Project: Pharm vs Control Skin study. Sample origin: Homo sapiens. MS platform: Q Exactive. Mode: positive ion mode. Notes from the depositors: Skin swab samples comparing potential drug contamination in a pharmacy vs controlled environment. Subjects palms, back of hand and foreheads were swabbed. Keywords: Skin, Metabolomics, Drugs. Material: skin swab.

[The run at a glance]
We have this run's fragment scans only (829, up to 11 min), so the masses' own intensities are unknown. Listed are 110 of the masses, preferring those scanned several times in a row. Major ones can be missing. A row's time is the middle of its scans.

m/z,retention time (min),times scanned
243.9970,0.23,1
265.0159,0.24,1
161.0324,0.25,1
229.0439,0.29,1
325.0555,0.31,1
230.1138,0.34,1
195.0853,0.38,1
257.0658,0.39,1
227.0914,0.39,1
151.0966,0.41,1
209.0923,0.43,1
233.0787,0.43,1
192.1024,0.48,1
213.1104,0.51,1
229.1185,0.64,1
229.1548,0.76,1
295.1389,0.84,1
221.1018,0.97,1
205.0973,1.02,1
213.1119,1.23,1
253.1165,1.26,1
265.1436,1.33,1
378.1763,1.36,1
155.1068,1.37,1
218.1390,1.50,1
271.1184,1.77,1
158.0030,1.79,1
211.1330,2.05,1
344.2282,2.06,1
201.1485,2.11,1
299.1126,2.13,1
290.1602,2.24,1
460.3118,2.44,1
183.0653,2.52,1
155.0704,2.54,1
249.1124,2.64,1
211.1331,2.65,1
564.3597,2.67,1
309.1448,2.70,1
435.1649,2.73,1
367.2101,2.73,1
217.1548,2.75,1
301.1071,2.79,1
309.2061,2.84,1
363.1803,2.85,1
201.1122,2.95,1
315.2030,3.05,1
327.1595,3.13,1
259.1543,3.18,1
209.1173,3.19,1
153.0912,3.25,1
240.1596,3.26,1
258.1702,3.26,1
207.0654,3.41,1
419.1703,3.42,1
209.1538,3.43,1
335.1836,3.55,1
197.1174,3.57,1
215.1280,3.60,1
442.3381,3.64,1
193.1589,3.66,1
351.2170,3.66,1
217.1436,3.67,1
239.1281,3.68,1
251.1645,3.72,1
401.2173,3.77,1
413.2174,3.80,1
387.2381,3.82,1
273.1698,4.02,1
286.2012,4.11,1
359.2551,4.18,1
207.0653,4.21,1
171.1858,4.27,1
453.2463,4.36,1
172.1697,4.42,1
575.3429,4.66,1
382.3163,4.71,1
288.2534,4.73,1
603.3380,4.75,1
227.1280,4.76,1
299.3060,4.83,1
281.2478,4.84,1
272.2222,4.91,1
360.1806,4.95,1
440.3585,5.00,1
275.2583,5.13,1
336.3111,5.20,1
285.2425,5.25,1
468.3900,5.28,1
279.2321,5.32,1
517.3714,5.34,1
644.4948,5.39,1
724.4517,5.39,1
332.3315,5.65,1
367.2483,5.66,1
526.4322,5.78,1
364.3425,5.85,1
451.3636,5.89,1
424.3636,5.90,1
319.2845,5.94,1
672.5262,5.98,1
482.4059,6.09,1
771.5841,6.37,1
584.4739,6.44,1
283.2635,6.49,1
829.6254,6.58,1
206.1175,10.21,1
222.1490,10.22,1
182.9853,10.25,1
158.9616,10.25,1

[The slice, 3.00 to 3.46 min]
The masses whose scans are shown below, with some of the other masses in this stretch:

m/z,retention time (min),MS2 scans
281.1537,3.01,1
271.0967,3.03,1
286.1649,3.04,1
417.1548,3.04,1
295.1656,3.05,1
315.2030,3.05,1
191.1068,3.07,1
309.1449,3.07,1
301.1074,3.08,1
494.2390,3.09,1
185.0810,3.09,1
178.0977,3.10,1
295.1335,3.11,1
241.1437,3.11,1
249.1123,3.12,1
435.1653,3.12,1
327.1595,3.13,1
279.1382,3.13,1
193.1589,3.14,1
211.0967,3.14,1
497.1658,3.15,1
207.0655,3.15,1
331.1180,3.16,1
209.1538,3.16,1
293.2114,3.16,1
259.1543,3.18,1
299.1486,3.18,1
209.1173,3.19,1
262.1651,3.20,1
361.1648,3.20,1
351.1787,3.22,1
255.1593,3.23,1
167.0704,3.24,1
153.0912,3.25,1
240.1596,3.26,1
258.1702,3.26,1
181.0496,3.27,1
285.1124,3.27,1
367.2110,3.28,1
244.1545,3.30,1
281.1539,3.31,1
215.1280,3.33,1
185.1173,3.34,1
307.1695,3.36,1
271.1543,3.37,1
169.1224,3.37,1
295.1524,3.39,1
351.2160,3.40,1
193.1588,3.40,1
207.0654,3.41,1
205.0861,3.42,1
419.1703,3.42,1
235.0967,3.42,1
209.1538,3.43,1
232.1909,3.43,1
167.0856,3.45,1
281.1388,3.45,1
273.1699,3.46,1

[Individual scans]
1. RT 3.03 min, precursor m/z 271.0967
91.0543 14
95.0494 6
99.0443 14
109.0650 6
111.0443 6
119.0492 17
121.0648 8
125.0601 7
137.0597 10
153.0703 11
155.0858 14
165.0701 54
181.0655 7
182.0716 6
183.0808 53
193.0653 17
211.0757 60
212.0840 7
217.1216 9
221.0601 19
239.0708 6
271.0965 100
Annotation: [M+H]+ of C16H14O4; a weak lead is COc1cc(C=Cc2ccc(O)c(C=O)c2)ccc1O or something close to it.
Structure candidates for C16H14O4 [M+H]+, most likely first:
COc1cc(C=Cc2ccc(O)c(C=O)c2)ccc1O 0.12
COc1cc(C=Cc2ccc(O)cc2)cc(C=O)c1O (in silico) 0.05
something else 0.83
Annotated peaks:
91.0543 = C7H7+
95.0494 = C6H7O+
99.0443 = C5H7O2+
109.0650 = C7H9O+
111.0443 = C6H7O2+
119.0492 = C8H7O+
121.0648 = C8H9O+
125.0601 = C7H9O2+
137.0597 = C8H9O2+
153.0703 = C12H9+
155.0858 = C12H11+
165.0701 = C13H9+
181.0655 = C13H9O+ loss of C3H6O3
183.0808 = C13H11O+ loss of C3H4O3
193.0653 = C14H9O+ loss of C2H6O3
211.0757 = C14H11O2+ loss of C2H4O2
212.0840 = C14H12O2+•
221.0601 = C15H9O2+
239.0708 = C15H11O3+ loss of CH4O
271.0965 = C16H15O4+ precursor

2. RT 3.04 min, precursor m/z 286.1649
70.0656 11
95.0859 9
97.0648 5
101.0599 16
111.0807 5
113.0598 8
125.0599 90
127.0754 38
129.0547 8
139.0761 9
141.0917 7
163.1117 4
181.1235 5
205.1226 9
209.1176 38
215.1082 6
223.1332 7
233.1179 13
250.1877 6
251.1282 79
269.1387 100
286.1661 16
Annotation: The ion is C14H24NO5+.
Annotated peaks:
95.0859 = C7H11+
97.0648 = C6H9O+
101.0599 = C5H9O2+
111.0807 = C7H11O+
113.0598 = C6H9O2+
125.0599 = C7H9O2+
127.0754 = C7H11O2+
129.0547 = C6H9O3+
139.0761 = C8H11O2+
141.0917 = C8H13O2+
163.1117 = C11H15O+
181.1235 = C11H17O2+
205.1226 = C13H17O2+
209.1176 = C12H17O3+ loss of C2H7NO2
223.1332 = C13H19O3+ loss of CH5NO2
233.1179 = C14H17O3+ loss of 2 H2O + NH3
251.1282 = C14H19O4+ loss of H2O + NH3
269.1387 = C14H21O5+ loss of NH3
286.1661 = C14H24NO5+ precursor

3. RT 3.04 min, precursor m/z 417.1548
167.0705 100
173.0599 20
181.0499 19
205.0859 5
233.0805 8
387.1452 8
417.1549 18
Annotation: The ion is C22H25O8+.
Structure candidates for C22H26O9 [M+H-H2O]+, most likely first:
Ciwujiatone, COc1cc(C(=O)C2COC(c3cc(OC)c(O)c(OC)c3)C2CO)cc(OC)c1O 0.34
something else 0.66
Annotated peaks:
167.0705 = C9H11O3+
173.0599 = C11H9O2+
181.0499 = C9H9O4+
205.0859 = C12H13O3+
233.0805 = C13H13O4+
387.1452 = C21H23O7+ loss of CH2O
417.1549 = C22H25O8+ precursor

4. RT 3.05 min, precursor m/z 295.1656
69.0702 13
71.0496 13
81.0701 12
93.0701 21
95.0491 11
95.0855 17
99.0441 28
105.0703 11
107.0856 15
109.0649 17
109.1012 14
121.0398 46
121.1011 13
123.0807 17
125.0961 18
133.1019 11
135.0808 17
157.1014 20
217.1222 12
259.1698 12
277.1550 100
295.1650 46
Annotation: Ion C15H23N2O4+, likely [M+H]+ of C15H22N2O4; structure open.
Annotated peaks:
69.0702 = C5H9+
71.0496 = C4H7O+
81.0701 = C6H9+
93.0701 = C7H9+
95.0491 = C6H7O+
95.0855 = C7H11+
99.0441 = C5H7O2+
105.0703 = C8H9+
107.0856 = C8H11+
109.0649 = C7H9O+
109.1012 = C8H13+
121.0398 = C6H5N2O+
121.1011 = C9H13+
123.0807 = C8H11O+
125.0961 = C8H13O+
133.1019 = C10H13+
135.0808 = C9H11O+
157.1014 = C12H13+
217.1222 = C14H17O2+ loss of CH6N2O2
277.1550 = C15H21N2O3+ loss of H2O
295.1650 = C15H23N2O4+ precursor

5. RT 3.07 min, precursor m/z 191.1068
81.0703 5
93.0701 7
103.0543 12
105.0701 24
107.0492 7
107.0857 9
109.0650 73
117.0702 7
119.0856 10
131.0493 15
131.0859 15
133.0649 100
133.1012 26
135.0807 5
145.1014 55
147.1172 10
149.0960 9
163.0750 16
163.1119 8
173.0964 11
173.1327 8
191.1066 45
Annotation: The ion is C12H15O2+.
Annotated peaks:
81.0703 = C6H9+
93.0701 = C7H9+ loss of C5H6O2
103.0543 = C8H7+ loss of C4H8O2
105.0701 = C8H9+ loss of C4H6O2
107.0492 = C7H7O+ loss of C5H8O
107.0857 = C8H11+ loss of C4H4O2
109.0650 = C7H9O+ loss of C5H6O
117.0702 = C9H9+ loss of C3H6O2
119.0856 = C9H11+ loss of C3H4O2
131.0493 = C9H7O+ loss of C3H8O
131.0859 = C10H11+ loss of C2H4O2
133.0649 = C9H9O+ loss of C3H6O
133.1012 = C10H13+ loss of C2H2O2
135.0807 = C9H11O+ loss of C3H4O
145.1014 = C11H13+ loss of CH2O2
147.1172 = C11H15+ loss of CO2
149.0960 = C10H13O+ loss of C2H2O
163.0750 = C10H11O2+ loss of C2H4
163.1119 = C11H15O+ loss of CO
173.0964 = C12H13O+ loss of H2O
191.1066 = C12H15O2+ precursor

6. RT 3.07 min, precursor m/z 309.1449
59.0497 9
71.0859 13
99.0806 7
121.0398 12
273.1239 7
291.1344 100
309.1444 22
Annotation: Ion C15H21N2O5+, likely [M+H]+ of C15H20N2O5; structure open.
Annotated peaks:
59.0497 = C3H7O+
71.0859 = C5H11+
99.0806 = C6H11O+
121.0398 = C6H5N2O+
273.1239 = C15H17N2O3+ loss of 2 H2O
291.1344 = C15H19N2O4+ loss of H2O
309.1444 = C15H21N2O5+ precursor

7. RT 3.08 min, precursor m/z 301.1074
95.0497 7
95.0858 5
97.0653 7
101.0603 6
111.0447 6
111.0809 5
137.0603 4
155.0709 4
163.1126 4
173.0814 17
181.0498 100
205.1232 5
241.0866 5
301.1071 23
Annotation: The ion is C17H17O5+.
Annotated peaks:
95.0497 = C6H7O+
95.0858 = C7H11+
97.0653 = C6H9O+
101.0603 = C5H9O2+
111.0447 = C6H7O2+
111.0809 = C7H11O+
137.0603 = C8H9O2+
155.0709 = C8H11O3+
181.0498 = C9H9O4+
241.0866 = C15H13O3+ loss of C2H4O2
301.1071 = C17H17O5+ precursor

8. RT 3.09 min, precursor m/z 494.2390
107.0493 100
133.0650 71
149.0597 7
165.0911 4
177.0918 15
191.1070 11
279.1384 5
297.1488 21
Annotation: [M+NH4]+ of 1,7-bis(4-hydroxyphenyl)-5-[(2R,3R,4S,5S,6R)-3,4,5-trihydroxy-6-(hydroxymethyl)oxan-2-yl]oxyheptan-3-one (C25H32O9); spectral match. O=C(CCc1ccc(O)cc1)CC(CCc1ccc(O)cc1)OC1OC(CO)C(O)C(O)C1O A positional isomer or stereoisomer could give the same spectrum.
Annotated peaks:
107.0493 = C7H7O+
133.0650 = C9H9O+
149.0597 = C9H9O2+
165.0911 = C10H13O2+
177.0918 = C11H13O2+
191.1070 = C12H15O2+
297.1488 = C19H21O3+

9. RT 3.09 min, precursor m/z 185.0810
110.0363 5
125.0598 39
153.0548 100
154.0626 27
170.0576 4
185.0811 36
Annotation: [M+H]+ of 3,4,5-Trimethoxyphenol (C9H12O4); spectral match. COc1cc(O)cc(OC)c1OC.
Annotated peaks:
125.0598 = C7H9O2+ loss of C2H4O2
153.0548 = C8H9O3+ loss of CH4O
154.0626 = C8H10O3+•
185.0811 = C9H13O4+ precursor

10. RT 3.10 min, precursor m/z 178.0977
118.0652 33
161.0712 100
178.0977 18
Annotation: Tentatively [(E)-1-phenylethylideneamino]urea, CC(=NNC(N)=O)c1ccccc1 (C9H11N3O, [M+H]+).
Structure candidates for C9H11N3O [M+H]+, most likely first:
[(E)-1-phenylethylideneamino]urea, CC(=NNC(N)=O)c1ccccc1 0.57
something else 0.43
Annotated peaks:
118.0652 = C8H8N+ loss of CH4N2O
161.0712 = C9H9N2O+ loss of NH3
178.0977 = C9H12N3O+ precursor

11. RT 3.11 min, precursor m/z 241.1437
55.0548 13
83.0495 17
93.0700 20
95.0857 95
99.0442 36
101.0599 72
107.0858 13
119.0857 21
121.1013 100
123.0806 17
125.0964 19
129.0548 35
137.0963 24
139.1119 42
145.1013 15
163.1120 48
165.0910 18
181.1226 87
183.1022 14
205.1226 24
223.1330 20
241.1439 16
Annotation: The ion is C13H21O4+.
Annotated peaks:
55.0548 = C4H7+
83.0495 = C5H7O+
93.0700 = C7H9+
95.0857 = C7H11+
99.0442 = C5H7O2+
101.0599 = C5H9O2+
107.0858 = C8H11+
119.0857 = C9H11+
121.1013 = C9H13+
123.0806 = C8H11O+
125.0964 = C8H13O+
129.0548 = C6H9O3+
137.0963 = C9H13O+
139.1119 = C9H15O+
145.1013 = C11H13+
163.1120 = C11H15O+ loss of C2H6O3
165.0910 = C10H13O2+ loss of C3H8O2
181.1226 = C11H17O2+ loss of C2H4O2
183.1022 = C10H15O3+ loss of C3H6O
205.1226 = C13H17O2+ loss of 2 H2O
223.1330 = C13H19O3+ loss of H2O
241.1439 = C13H21O4+ precursor

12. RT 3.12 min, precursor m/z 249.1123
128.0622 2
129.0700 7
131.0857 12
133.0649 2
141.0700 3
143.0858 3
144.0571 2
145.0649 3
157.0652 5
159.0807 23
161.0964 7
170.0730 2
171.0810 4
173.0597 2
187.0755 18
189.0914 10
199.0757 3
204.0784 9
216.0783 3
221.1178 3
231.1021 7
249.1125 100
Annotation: The ion is C14H17O4+.
Annotated peaks:
129.0700 = C10H9+
131.0857 = C10H11+
133.0649 = C9H9O+
141.0700 = C11H9+
143.0858 = C11H11+
145.0649 = C10H9O+
157.0652 = C11H9O+ loss of C3H8O3
159.0807 = C11H11O+ loss of C3H6O3
161.0964 = C11H13O+ loss of C3H4O3
170.0730 = C12H10O+•
171.0810 = C12H11O+ loss of C2H6O3
173.0597 = C11H9O2+ loss of C3H8O2
187.0755 = C12H11O2+ loss of C2H6O2
189.0914 = C12H13O2+ loss of C2H4O2
199.0757 = C13H11O2+
204.0784 = C12H12O3+•
216.0783 = C13H12O3+•
221.1178 = C13H17O3+ loss of CO
231.1021 = C14H15O3+ loss of H2O
249.1125 = C14H17O4+ precursor

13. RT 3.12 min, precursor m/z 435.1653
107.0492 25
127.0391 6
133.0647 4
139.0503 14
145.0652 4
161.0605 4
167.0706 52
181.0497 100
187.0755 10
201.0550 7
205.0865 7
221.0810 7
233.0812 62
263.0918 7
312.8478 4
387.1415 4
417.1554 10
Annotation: Ion C22H27O9+, likely [M+H]+ of C22H26O9; structure open.
Structure candidates for C22H26O9 [M+H]+, most likely first:
Ciwujiatone, COc1cc(C(=O)C2COC(c3cc(OC)c(O)c(OC)c3)C2CO)cc(OC)c1O 0.49
something else 0.51
Annotated peaks:
107.0492 = C7H7O+
127.0391 = C6H7O3+
133.0647 = C9H9O+
145.0652 = C10H9O+
161.0605 = C10H9O2+
167.0706 = C9H11O3+
181.0497 = C9H9O4+
187.0755 = C12H11O2+
201.0550 = C12H9O3+
205.0865 = C12H13O3+
221.0810 = C12H13O4+
233.0812 = C13H13O4+
263.0918 = C14H15O5+
417.1554 = C22H25O8+ loss of H2O

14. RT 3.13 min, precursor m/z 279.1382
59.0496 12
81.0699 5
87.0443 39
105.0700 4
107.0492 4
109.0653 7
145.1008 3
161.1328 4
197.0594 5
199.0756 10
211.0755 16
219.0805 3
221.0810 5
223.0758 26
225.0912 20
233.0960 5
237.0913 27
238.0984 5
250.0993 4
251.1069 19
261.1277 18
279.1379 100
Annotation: The ion is C19H19O2+.
Annotated peaks:
59.0496 = C3H7O+
81.0699 = C6H9+
87.0443 = C4H7O2+
105.0700 = C8H9+
107.0492 = C7H7O+
109.0653 = C7H9O+
145.1008 = C11H13+
197.0594 = C13H9O2+ loss of C6H10
199.0756 = C13H11O2+ loss of C6H8
211.0755 = C14H11O2+ loss of C5H8
219.0805 = C16H11O+ loss of C3H8O
223.0758 = C15H11O2+ loss of C4H8
225.0912 = C15H13O2+ loss of C4H6
233.0960 = C17H13O+ loss of C2H6O
237.0913 = C16H13O2+ loss of C3H6
238.0984 = C16H14O2+•
251.1069 = C17H15O2+ loss of C2H4
261.1277 = C19H17O+ loss of H2O
279.1379 = C19H19O2+ precursor

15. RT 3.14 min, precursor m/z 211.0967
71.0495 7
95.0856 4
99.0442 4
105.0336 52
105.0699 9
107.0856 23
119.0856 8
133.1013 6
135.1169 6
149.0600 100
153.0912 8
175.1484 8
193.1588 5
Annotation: The ion is C11H15O4+. Class: Benzene and substituted derivatives.
Annotated peaks:
71.0495 = C4H7O+
95.0856 = C7H11+
99.0442 = C5H7O2+
105.0336 = C7H5O+
105.0699 = C8H9+
107.0856 = C8H11+
119.0856 = C9H11+ loss of C2H4O4
133.1013 = C10H13+ loss of CH2O4
149.0600 = C9H9O2+ loss of C2H6O2
153.0912 = C9H13O2+ loss of C2H2O2

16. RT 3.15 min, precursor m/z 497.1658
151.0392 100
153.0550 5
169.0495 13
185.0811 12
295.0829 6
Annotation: The ion is C23H29O12+.
Annotated peaks:
151.0392 = C8H7O3+
153.0550 = C8H9O3+
169.0495 = C8H9O4+
185.0811 = C9H13O4+

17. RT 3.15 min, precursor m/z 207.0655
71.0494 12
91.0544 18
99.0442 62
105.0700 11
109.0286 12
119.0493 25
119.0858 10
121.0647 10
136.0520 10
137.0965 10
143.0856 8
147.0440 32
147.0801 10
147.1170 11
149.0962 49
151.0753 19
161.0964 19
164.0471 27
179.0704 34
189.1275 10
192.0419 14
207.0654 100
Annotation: The ion is C11H11O4+.
Annotated peaks:
71.0494 = C4H7O+
91.0544 = C7H7+
99.0442 = C5H7O2+
105.0700 = C8H9+
109.0286 = C6H5O2+ loss of C5H6O2
119.0493 = C8H7O+ loss of C3H4O3
119.0858 = C9H11+ loss of C2O4
121.0647 = C8H9O+ loss of C3H2O3
136.0520 = C8H8O2+•
147.0440 = C9H7O2+ loss of C2H4O2
151.0753 = C9H11O2+ loss of C2O2
164.0471 = C9H8O3+•
179.0704 = C10H11O3+ loss of CO
192.0419 = C10H8O4+•
207.0654 = C11H11O4+ precursor

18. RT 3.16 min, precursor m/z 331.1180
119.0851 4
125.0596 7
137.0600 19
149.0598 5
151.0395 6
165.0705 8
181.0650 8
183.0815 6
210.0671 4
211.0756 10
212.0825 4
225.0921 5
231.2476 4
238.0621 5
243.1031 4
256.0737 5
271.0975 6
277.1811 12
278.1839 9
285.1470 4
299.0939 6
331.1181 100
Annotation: Tentative composition C18H19O6+.
Structure candidates for C18H18O6 [M+H]+, most likely first:
COc1c2c(c(C=O)c3c(COC(C)=O)coc13)C(C)C(O)C=C2 0.10
something else 0.90
Annotated peaks:
119.0851 = C9H11+
125.0596 = C7H9O2+
137.0600 = C8H9O2+
149.0598 = C9H9O2+
151.0395 = C8H7O3+
165.0705 = C13H9+
181.0650 = C13H9O+
183.0815 = C13H11O+
210.0671 = C14H10O2+•
211.0756 = C14H11O2+
212.0825 = C14H12O2+•
225.0921 = C15H13O2+
238.0621 = C15H10O3+•
256.0737 = C15H12O4+•
271.0975 = C16H15O4+ loss of C2H4O2
331.1181 = C18H19O6+ precursor

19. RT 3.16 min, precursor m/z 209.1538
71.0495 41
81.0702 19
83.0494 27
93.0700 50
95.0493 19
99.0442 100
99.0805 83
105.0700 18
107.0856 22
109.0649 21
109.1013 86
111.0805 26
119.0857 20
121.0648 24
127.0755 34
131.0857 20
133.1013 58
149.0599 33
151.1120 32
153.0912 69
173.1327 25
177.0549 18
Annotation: The ion is C13H21O2+. Possibly formed in the source.
Annotated peaks:
71.0495 = C4H7O+
81.0702 = C6H9+
83.0494 = C5H7O+
93.0700 = C7H9+
95.0493 = C6H7O+
99.0442 = C5H7O2+
99.0805 = C6H11O+
105.0700 = C8H9+
107.0856 = C8H11+
109.0649 = C7H9O+
109.1013 = C8H13+
111.0805 = C7H11O+ loss of C6H10O
119.0857 = C9H11+ loss of C4H10O2
121.0648 = C8H9O+ loss of C5H12O
127.0755 = C7H11O2+ loss of C6H10
131.0857 = C10H11+
133.1013 = C10H13+ loss of C3H8O2
151.1120 = C10H15O+ loss of C3H6O
153.0912 = C9H13O2+ loss of C4H8
173.1327 = C13H17+ loss of 2 H2O

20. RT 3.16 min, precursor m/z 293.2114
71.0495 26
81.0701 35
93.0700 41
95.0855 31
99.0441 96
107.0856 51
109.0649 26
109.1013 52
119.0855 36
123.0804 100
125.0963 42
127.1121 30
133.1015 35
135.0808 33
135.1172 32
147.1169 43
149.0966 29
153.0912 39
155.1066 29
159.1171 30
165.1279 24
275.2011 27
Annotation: The ion is C18H29O3+.
Annotated peaks:
71.0495 = C4H7O+
81.0701 = C6H9+
93.0700 = C7H9+
95.0855 = C7H11+
99.0441 = C5H7O2+
107.0856 = C8H11+
109.0649 = C7H9O+
109.1013 = C8H13+
119.0855 = C9H11+
123.0804 = C8H11O+
125.0963 = C8H13O+
127.1121 = C8H15O+
133.1015 = C10H13+
135.0808 = C9H11O+
135.1172 = C10H15+
147.1169 = C11H15+
149.0966 = C10H13O+
153.0912 = C9H13O2+
155.1066 = C9H15O2+
159.1171 = C12H15+
165.1279 = C11H17O+
275.2011 = C18H27O2+ loss of H2O

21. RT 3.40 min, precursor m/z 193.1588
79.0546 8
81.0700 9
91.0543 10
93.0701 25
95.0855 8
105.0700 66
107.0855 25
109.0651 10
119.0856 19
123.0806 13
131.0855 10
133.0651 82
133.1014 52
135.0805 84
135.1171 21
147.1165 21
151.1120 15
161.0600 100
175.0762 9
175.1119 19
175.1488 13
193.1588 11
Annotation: The ion is C13H21O+.
Annotated peaks:
79.0546 = C6H7+
81.0700 = C6H9+
91.0543 = C7H7+
93.0701 = C7H9+
95.0855 = C7H11+ loss of C6H10O
105.0700 = C8H9+ loss of C5H12O
107.0855 = C8H11+ loss of C5H10O
109.0651 = C7H9O+ loss of C6H12
119.0856 = C9H11+ loss of C4H10O
123.0806 = C8H11O+ loss of C5H10
131.0855 = C10H11+
133.1014 = C10H13+ loss of C3H8O
135.0805 = C9H11O+ loss of C4H10
135.1171 = C10H15+ loss of C3H6O
147.1165 = C11H15+ loss of C2H6O
151.1120 = C10H15O+ loss of C3H6
175.1488 = C13H19+ loss of H2O
193.1588 = C13H21O+ precursor

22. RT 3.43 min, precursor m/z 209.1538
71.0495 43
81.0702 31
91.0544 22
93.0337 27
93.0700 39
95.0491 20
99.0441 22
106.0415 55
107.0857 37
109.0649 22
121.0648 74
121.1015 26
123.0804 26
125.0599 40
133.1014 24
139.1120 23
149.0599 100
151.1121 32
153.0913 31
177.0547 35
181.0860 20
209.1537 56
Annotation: Ion C13H21O2+, likely [M+H]+ of C13H20O2; structure open.
Structure candidates for C13H20O2 [M+H]+, most likely first:
CC(=O)C=CC12OC1(C)CCCC2(C)C 0.10
hydroxy-beta-ionone, CC(=O)C=CC1=C(C)CC(O)CC1(C)C 0.06
something else 0.84
Annotated peaks:
71.0495 = C4H7O+
81.0702 = C6H9+
91.0544 = C7H7+
93.0337 = C6H5O+
93.0700 = C7H9+
95.0491 = C6H7O+
99.0441 = C5H7O2+
106.0415 = C7H6O+•
107.0857 = C8H11+
109.0649 = C7H9O+
121.0648 = C8H9O+ loss of C5H12O
121.1015 = C9H13+ loss of C4H8O2
123.0804 = C8H11O+ loss of C5H10O
125.0599 = C7H9O2+ loss of C6H12
133.1014 = C10H13+ loss of C3H8O2
139.1120 = C9H15O+ loss of C4H6O
151.1121 = C10H15O+ loss of C3H6O
153.0913 = C9H13O2+ loss of C4H8
209.1537 = C13H21O2+ precursor

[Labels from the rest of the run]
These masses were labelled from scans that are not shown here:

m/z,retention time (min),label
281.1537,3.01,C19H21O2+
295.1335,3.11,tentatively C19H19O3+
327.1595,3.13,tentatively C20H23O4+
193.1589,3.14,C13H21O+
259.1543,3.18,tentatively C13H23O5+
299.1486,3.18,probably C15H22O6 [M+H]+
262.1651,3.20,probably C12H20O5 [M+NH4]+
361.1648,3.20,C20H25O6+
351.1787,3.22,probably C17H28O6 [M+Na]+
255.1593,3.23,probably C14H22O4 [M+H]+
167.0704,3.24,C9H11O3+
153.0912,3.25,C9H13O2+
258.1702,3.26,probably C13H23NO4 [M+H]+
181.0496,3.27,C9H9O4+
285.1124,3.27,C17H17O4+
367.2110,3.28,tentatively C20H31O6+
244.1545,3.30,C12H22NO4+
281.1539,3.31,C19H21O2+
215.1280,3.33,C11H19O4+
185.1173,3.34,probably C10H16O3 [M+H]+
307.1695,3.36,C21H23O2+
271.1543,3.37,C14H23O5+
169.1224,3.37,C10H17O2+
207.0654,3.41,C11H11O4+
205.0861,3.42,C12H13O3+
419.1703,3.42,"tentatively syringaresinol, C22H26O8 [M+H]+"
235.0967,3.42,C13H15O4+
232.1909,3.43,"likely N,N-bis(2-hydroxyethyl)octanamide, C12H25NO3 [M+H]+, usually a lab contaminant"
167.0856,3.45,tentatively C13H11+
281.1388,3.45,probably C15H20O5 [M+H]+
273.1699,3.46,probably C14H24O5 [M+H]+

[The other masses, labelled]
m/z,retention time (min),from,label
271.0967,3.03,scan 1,"tentatively COc1cc(C=Cc2ccc(O)c(C=O)c2)ccc1O or an isomer, C16H14O4 [M+H]+"
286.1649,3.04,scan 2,C14H24NO5+
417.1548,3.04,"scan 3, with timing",probably [M+H-H2O]+ of the molecule that gives 435.1653 (C22H26O9)
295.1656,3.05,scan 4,probably C15H22N2O4 [M+H]+
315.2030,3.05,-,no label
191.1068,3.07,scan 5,C12H15O2+
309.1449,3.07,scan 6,probably C15H20N2O5 [M+H]+
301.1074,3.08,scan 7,C17H17O5+
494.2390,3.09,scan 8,"putatively 1,7-bis(4-hydroxyphenyl)-5-[(2R,3R,4S,5S,6R)-3,4,5-trihydroxy-6-(hydroxymethyl)oxan-2-yl]oxyheptan-3-one or an isomer, C25H32O9 [M+NH4]+"
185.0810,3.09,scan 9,"putatively 3,4,5-Trimethoxyphenol, C9H12O4 [M+H]+"
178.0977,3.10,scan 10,"tentatively [(E)-1-phenylethylideneamino]urea, C9H11N3O [M+H]+"
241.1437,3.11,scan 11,C13H21O4+
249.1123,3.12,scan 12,C14H17O4+
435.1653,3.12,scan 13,probably C22H26O9 [M+H]+
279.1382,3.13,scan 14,C19H19O2+
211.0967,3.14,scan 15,C11H15O4+
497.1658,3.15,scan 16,C23H29O12+
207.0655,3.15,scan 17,C11H11O4+
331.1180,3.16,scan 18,tentatively C18H19O6+
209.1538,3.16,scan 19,C13H21O2+
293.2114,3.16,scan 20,C18H29O3+
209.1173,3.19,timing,probably [M+H-2H2O]+ of the molecule that gives 262.1651 (C12H20O5)
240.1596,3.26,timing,probably [M+H-H2O]+ of the molecule that gives 258.1702 (C13H23NO4)
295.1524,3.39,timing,probably [M+Na]+ of the molecule that gives 273.1699 (C14H24O5)
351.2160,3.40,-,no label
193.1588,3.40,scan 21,C13H21O+
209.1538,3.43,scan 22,probably C13H20O2 [M+H]+

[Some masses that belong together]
- At 3.12 min, 2 masses probably come from one molecule, C22H26O9: 435.1653 [M+H]+ and 417.1548 [M+H-H2O]+.
- At 3.20 min, 2 masses probably come from one molecule, C12H20O5: 262.1651 [M+NH4]+ and 209.1173 [M+H-2H2O]+.
- At 3.26 min, 2 masses probably come from one molecule, C13H23NO4: 258.1702 [M+H]+ and 240.1596 [M+H-H2O]+.
- At 3.46 min, 2 masses probably come from one molecule, C14H24O5: 273.1699 [M+H]+ and 295.1524 [M+Na]+.